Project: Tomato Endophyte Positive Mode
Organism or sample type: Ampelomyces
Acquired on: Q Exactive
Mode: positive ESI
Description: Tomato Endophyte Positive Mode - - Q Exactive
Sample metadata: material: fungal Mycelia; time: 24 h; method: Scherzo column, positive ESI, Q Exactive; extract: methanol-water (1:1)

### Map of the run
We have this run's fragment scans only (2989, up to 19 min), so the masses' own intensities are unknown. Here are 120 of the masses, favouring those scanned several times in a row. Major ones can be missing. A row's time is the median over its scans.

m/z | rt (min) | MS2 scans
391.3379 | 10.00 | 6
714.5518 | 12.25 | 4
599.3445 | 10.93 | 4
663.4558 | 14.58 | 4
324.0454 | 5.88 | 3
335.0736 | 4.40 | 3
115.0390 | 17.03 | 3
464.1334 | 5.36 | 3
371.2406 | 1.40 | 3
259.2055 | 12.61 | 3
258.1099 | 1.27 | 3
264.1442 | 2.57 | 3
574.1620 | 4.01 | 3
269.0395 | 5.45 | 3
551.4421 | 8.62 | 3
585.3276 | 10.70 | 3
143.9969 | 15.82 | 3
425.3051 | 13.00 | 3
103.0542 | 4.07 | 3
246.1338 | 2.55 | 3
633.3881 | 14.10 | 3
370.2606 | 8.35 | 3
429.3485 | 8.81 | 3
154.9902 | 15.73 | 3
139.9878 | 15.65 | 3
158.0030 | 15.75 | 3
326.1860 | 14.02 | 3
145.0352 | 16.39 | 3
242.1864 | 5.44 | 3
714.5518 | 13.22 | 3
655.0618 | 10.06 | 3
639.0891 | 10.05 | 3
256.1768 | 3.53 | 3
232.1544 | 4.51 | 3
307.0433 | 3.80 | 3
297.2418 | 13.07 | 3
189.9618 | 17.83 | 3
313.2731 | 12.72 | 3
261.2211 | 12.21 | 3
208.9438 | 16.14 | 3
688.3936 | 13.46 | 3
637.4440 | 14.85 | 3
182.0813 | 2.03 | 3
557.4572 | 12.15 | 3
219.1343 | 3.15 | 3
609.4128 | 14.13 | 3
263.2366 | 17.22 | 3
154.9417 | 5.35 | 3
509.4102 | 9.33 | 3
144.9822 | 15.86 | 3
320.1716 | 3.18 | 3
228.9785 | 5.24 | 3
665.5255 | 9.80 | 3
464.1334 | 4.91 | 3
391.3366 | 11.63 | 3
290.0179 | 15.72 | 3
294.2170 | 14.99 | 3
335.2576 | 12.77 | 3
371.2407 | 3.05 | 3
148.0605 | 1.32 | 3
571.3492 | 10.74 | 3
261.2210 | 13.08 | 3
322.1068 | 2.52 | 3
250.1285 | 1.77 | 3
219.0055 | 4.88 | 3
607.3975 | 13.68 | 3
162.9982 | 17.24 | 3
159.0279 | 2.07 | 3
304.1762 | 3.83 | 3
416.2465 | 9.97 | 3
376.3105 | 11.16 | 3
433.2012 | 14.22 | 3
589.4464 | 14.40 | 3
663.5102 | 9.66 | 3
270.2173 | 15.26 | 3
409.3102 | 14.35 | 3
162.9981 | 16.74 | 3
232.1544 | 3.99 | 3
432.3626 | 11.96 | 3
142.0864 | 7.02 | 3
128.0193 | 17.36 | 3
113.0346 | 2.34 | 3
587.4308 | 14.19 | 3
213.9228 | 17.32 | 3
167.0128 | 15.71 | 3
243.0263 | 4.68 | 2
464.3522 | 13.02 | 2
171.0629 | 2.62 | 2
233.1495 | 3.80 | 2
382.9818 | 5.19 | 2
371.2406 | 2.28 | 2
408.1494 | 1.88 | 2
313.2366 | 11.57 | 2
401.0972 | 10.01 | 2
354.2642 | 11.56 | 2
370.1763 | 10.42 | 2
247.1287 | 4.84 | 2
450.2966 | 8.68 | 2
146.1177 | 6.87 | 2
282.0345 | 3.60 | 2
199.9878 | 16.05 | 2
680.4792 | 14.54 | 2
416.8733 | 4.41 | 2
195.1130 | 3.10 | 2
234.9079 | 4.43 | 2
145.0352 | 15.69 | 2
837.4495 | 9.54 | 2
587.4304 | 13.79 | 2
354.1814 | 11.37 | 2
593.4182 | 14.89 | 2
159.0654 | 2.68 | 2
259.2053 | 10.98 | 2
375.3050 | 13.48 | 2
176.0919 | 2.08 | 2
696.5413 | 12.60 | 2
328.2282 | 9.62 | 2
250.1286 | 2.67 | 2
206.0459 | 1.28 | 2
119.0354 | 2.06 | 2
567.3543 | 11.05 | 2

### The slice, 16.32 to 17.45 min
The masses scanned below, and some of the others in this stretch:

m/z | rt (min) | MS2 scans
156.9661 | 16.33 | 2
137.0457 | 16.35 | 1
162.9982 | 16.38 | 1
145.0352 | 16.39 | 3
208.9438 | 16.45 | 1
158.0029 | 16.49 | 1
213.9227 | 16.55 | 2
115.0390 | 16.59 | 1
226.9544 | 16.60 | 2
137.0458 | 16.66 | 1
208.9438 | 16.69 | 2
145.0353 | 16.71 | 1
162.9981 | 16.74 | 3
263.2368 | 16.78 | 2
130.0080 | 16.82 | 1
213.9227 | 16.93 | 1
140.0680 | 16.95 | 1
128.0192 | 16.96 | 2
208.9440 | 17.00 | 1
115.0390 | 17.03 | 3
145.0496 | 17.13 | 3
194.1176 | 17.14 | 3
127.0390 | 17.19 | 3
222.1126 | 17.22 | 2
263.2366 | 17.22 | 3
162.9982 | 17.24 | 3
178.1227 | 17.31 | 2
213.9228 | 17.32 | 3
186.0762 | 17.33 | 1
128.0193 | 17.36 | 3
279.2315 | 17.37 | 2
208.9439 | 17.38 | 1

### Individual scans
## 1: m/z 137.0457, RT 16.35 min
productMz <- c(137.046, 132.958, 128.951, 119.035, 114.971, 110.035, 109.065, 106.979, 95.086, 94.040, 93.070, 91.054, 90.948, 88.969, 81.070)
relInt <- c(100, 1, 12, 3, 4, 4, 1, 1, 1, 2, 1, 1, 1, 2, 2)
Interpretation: Ion formula C5H5N4O+; adduct and structure open.

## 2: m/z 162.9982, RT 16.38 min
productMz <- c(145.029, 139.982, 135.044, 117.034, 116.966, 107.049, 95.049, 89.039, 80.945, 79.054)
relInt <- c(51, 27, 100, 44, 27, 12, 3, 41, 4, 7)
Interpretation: No annotation.

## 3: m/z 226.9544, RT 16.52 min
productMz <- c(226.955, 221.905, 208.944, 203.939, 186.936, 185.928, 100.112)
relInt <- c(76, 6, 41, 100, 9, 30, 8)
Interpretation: Reads as salt cluster ion. (p = 0.80)

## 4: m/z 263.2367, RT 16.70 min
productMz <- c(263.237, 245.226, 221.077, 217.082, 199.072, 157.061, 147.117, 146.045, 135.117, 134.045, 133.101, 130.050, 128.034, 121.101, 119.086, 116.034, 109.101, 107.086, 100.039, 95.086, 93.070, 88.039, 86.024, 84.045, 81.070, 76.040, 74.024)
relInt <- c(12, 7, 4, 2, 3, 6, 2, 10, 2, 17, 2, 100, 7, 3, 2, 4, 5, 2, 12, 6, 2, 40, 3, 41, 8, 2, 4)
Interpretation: By mass alone: 95.086 C7H11+, 81.070 C6H9+.

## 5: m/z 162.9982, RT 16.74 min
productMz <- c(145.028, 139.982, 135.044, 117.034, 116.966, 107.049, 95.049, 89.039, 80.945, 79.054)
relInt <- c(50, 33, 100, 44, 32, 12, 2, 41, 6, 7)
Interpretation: Unassigned.

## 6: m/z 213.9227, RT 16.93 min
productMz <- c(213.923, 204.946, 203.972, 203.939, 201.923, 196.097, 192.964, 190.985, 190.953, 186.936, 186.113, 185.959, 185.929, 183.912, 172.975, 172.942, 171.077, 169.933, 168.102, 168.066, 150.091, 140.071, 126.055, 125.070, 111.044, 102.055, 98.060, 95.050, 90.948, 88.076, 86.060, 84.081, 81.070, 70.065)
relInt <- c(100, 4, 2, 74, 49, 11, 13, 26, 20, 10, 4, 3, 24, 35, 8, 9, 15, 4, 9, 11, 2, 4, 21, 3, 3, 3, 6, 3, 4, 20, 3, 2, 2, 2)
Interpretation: Reads as inorganic or metal-containing ion. (p = 0.80)

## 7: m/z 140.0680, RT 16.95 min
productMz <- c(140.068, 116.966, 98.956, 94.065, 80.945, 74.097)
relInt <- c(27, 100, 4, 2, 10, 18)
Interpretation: Reads as inorganic or metal-containing ion. (p = 0.80)

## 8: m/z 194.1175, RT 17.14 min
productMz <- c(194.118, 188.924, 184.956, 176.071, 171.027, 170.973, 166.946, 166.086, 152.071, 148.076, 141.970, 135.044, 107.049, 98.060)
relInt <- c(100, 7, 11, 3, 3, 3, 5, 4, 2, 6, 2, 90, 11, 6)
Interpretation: Ion formula C11H16NO2+; adduct and structure open. (p = 1.00).
Assigned peaks:
- 98.060 C5H8NO+ (C6H8O lost)
- 107.049 C7H7O+ (C4H9NO lost)
- 135.044 C8H7O2+ (C3H9N lost)
- 148.076 C9H10NO+ (C2H6O lost)
- 166.086 C9H12NO2+ (C2H4 lost)
- 194.118 C11H16NO2+ (precursor)

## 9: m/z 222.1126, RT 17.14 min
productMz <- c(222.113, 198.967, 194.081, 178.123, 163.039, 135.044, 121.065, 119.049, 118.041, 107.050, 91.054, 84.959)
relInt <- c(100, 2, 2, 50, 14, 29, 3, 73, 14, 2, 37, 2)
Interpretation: Ion formula C12H16NO3+; adduct and structure open. (p = 1.00).
Assigned peaks:
- 91.054 C7H7+
- 118.041 C8H6O+•
- 119.049 C8H7O+
- 135.044 C8H7O2+ (C4H9NO lost)
- 163.039 C9H7O3+ (C3H9N lost)
- 178.123 C11H16NO+ (CO2 lost)
- 222.113 C12H16NO3+ (precursor)

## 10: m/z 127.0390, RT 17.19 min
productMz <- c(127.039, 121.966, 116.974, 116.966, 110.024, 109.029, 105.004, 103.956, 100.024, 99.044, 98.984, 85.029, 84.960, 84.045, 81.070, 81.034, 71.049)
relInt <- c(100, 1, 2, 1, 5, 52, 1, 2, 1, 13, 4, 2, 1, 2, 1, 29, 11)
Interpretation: Ion formula C6H7O3+; adduct and structure open. (p = 1.00).
Assigned peaks:
- 71.049 C4H7O+ (C2O2 lost)
- 81.034 C5H5O+ (CH2O2 lost)
- 99.044 C5H7O2+ (CO lost)
- 109.029 C6H5O2+ (H2O lost)
- 127.039 C6H7O3+ (precursor)

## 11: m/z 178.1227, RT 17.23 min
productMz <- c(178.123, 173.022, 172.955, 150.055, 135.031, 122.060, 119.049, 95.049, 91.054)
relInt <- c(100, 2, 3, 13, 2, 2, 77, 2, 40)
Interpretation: Ion formula C11H16NO+; adduct and structure open. (p = 1.00).
Chance of each structure for C11H16NO [M]+:
- 12% [(E)-2-(4-hydroxyphenyl)ethenyl]-trimethylazanium, C[N+](C)(C)C=Cc1ccc(O)cc1
- 10% trimethyl(phenacyl)azanium, C[N+](C)(C)CC(=O)c1ccccc1
- 6% trimethyl-(4-methylbenzoyl)azanium, Cc1ccc(C(=O)[N+](C)(C)C)cc1
- 5% (2-formylphenyl)methyl-trimethylazanium, C[N+](C)(C)Cc1ccccc1C=O
- 67% other
Assigned peaks:
- 91.054 C7H7+ (C4H9NO lost)
- 119.049 C8H7O+ (C3H9N lost)
- 178.123 C11H16NO+ (precursor)

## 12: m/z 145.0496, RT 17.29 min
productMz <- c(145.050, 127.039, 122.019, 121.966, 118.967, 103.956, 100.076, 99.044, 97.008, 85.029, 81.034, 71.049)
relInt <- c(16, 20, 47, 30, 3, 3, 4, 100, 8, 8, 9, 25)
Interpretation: Ion formula C6H9O4+; adduct and structure open. (p = 1.00).
Assigned peaks:
- 71.049 C4H7O+ (C2H2O3 lost)
- 81.034 C5H5O+ (CH2O2 + H2O lost)
- 85.029 C4H5O2+ (C2H4O2 lost)
- 99.044 C5H7O2+ (CH2O2 lost)
- 127.039 C6H7O3+ (H2O lost)
- 145.050 C6H9O4+ (precursor)

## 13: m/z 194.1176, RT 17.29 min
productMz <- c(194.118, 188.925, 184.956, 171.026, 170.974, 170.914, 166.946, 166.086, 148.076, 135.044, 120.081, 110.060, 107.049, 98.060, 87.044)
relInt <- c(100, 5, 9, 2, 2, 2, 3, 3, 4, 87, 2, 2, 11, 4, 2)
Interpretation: Ion formula C11H16NO2+; adduct and structure open. (p = 0.99).
Assigned peaks:
- 98.060 C5H8NO+ (C6H8O lost)
- 107.049 C7H7O+ (C4H9NO lost)
- 135.044 C8H7O2+ (C3H9N lost)
- 148.076 C9H10NO+ (C2H6O lost)
- 194.118 C11H16NO2+ (precursor)

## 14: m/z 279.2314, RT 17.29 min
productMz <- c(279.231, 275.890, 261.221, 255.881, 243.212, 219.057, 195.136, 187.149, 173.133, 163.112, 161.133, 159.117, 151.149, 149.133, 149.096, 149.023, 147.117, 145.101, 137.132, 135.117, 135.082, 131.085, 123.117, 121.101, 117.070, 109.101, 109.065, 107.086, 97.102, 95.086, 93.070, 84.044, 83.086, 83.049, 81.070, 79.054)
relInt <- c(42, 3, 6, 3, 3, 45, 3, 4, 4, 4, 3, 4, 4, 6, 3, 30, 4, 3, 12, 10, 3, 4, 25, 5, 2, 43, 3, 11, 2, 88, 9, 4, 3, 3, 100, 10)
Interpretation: Ion formula C18H31O2+; adduct and structure open. (p = 1.00).
Assigned peaks:
- 79.054 C6H7+
- 81.070 C6H9+
- 93.070 C7H9+
- 95.086 C7H11+
- 107.086 C8H11+
- 109.101 C8H13+
- 121.101 C9H13+
- 123.117 C9H15+
- 131.085 C10H11+
- 135.117 C10H15+
- 137.132 C10H17+
- 149.133 C11H17+
- 151.149 C11H19+
- 163.112 C11H15O+
- 261.221 C18H29O+ (H2O lost)
- 279.231 C18H31O2+ (precursor)

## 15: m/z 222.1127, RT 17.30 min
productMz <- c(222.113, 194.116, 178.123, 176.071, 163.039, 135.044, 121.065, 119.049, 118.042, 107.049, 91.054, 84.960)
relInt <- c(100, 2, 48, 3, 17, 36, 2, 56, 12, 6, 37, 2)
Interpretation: Ion formula C12H16NO3+; adduct and structure open. (p = 1.00).
Assigned peaks:
- 91.054 C7H7+
- 107.049 C7H7O+
- 118.042 C8H6O+•
- 119.049 C8H7O+
- 121.065 C8H9O+
- 135.044 C8H7O2+ (C4H9NO lost)
- 163.039 C9H7O3+ (C3H9N lost)
- 176.071 C10H10NO2+ (C2H6O lost)
- 178.123 C11H16NO+ (CO2 lost)
- 222.113 C12H16NO3+ (precursor)

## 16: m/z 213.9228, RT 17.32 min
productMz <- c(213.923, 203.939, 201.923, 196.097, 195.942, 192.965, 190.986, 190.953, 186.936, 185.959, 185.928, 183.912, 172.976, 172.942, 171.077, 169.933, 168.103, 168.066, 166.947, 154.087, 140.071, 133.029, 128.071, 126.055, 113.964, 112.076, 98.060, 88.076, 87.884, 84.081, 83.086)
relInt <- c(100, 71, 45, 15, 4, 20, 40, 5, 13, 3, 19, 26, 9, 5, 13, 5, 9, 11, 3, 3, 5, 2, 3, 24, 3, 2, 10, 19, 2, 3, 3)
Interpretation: Reads as inorganic or metal-containing ion. (p = 0.80)

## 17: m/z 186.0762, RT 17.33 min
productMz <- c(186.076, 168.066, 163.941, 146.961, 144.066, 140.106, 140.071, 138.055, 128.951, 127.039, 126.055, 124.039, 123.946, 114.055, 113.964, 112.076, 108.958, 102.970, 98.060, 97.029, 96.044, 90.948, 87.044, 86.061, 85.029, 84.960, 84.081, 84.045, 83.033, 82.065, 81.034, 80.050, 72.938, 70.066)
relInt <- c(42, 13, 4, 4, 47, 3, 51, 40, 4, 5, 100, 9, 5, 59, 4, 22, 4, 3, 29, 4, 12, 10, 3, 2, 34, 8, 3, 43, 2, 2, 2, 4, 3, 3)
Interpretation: Ion formula C8H12NO4+; adduct and structure open. (p = 1.00).
Assigned peaks:
- 84.045 C4H6NO+
- 85.029 C4H5O2+
- 96.044 C5H6NO+ (C3H6O3 lost)
- 97.029 C5H5O2+ (C3H7NO2 lost)
- 98.060 C5H8NO+ (C3H4O3 lost)
- 112.076 C6H10NO+ (C2H2O3 lost)
- 114.055 C5H8NO2+ (C3H4O2 lost)
- 124.039 C6H6NO2+ (C2H6O2 lost)
- 126.055 C6H8NO2+ (C2H4O2 lost)
- 127.039 C6H7O3+ (C2H5NO lost)
- 138.055 C7H8NO2+ (CH4O2 lost)
- 140.071 C7H10NO2+ (CH2O2 lost)
- 144.066 C6H10NO3+ (C2H2O lost)
- 168.066 C8H10NO3+ (H2O lost)
- 186.076 C8H12NO4+ (precursor)

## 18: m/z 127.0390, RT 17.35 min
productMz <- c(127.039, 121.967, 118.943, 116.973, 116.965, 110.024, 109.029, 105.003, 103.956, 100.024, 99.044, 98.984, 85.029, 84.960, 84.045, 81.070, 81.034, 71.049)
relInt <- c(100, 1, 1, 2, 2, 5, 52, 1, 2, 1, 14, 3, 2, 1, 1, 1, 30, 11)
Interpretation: Ion formula C6H7O3+; adduct and structure open. (p = 1.00).
Assigned peaks:
- 71.049 C4H7O+ (C2O2 lost)
- 81.034 C5H5O+ (CH2O2 lost)
- 99.044 C5H7O2+ (CO lost)
- 109.029 C6H5O2+ (H2O lost)
- 127.039 C6H7O3+ (precursor)

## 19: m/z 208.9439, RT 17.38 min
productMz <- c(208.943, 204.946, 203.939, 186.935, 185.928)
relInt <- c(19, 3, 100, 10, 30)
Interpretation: Reads as inorganic or metal-containing ion. (p = 0.80)

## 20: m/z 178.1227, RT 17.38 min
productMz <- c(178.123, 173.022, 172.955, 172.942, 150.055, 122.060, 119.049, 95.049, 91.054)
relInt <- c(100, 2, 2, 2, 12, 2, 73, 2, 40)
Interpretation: Ion formula C11H16NO+; adduct and structure open. (p = 1.00).
Chance of each structure for C11H16NO [M]+:
- 12% [(E)-2-(4-hydroxyphenyl)ethenyl]-trimethylazanium, C[N+](C)(C)C=Cc1ccc(O)cc1
- 10% trimethyl(phenacyl)azanium, C[N+](C)(C)CC(=O)c1ccccc1
- 6% trimethyl-(4-methylbenzoyl)azanium, Cc1ccc(C(=O)[N+](C)(C)C)cc1
- 5% (2-formylphenyl)methyl-trimethylazanium, C[N+](C)(C)Cc1ccccc1C=O
- 67% other
Assigned peaks:
- 91.054 C7H7+ (C4H9NO lost)
- 119.049 C8H7O+ (C3H9N lost)
- 178.123 C11H16NO+ (precursor)

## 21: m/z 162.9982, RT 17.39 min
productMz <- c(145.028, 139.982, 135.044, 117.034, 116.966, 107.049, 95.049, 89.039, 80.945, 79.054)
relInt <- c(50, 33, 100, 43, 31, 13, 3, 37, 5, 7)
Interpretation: Unknown.

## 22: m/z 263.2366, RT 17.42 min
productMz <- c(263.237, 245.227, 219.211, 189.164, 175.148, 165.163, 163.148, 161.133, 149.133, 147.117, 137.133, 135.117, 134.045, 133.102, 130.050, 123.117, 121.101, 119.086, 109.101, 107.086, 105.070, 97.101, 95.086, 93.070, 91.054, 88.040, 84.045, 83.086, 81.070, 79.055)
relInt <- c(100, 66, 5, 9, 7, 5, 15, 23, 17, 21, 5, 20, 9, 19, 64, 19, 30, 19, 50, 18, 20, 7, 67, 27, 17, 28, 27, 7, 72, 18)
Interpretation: Ion formula C18H31O+; adduct and structure open. (p = 1.00). Class: Fatty Acyls.
Assigned peaks:
- 79.055 C6H7+
- 81.070 C6H9+
- 83.086 C6H11+
- 91.054 C7H7+
- 93.070 C7H9+
- 95.086 C7H11+
- 97.101 C7H13+
- 105.070 C8H9+
- 107.086 C8H11+
- 109.101 C8H13+
- 119.086 C9H11+
- 121.101 C9H13+
- 123.117 C9H15+
- 133.102 C10H13+
- 135.117 C10H15+
- 137.133 C10H17+
- 147.117 C11H15+
- 149.133 C11H17+
- 161.133 C12H17+
- 163.148 C12H19+
- 165.163 C12H21+ (C6H10O lost)
- 175.148 C13H19+ (C5H12O lost)
- 189.164 C14H21+ (C4H10O lost)
- 219.211 C16H27+ (C2H4O lost)
- 245.227 C18H29+ (H2O lost)
- 263.237 C18H31O+ (precursor)

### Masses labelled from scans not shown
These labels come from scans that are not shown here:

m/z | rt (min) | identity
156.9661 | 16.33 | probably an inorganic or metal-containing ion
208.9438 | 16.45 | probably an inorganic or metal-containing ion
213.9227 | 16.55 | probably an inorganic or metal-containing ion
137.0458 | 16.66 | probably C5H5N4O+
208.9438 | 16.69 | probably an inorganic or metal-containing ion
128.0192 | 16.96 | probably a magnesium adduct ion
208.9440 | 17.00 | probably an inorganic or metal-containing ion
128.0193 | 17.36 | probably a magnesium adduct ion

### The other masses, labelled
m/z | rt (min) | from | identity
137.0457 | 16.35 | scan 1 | probably C5H5N4O+
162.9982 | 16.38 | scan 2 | unknown
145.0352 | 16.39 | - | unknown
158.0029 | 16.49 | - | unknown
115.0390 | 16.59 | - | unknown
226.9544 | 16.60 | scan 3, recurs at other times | probably a salt cluster ion (perhaps background, or a peak's tail)
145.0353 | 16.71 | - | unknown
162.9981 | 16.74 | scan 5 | unknown
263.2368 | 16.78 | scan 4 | unknown
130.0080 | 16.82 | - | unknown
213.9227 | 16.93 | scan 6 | probably an inorganic or metal-containing ion
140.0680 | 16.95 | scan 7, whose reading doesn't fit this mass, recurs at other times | unknown (perhaps background, or a peak's tail)
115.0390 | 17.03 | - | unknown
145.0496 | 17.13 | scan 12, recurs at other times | C6H9O4+ (perhaps background, or a peak's tail)
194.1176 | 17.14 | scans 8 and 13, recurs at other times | C11H16NO2+ (perhaps background, or a peak's tail)
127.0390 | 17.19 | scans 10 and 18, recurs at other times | C6H7O3+ (perhaps background, or a peak's tail)
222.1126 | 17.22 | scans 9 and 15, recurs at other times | C12H16NO3+ (perhaps background, or a peak's tail)
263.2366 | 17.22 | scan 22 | C18H31O+
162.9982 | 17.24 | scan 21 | unknown
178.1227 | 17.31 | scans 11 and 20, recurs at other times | C11H16NO+ (perhaps background, or a peak's tail)
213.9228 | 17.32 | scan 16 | probably an inorganic or metal-containing ion
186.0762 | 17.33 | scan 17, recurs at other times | C8H12NO4+ (perhaps background, or a peak's tail)
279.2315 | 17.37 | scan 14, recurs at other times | C18H31O2+ (perhaps background, or a peak's tail)
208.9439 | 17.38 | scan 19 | probably an inorganic or metal-containing ion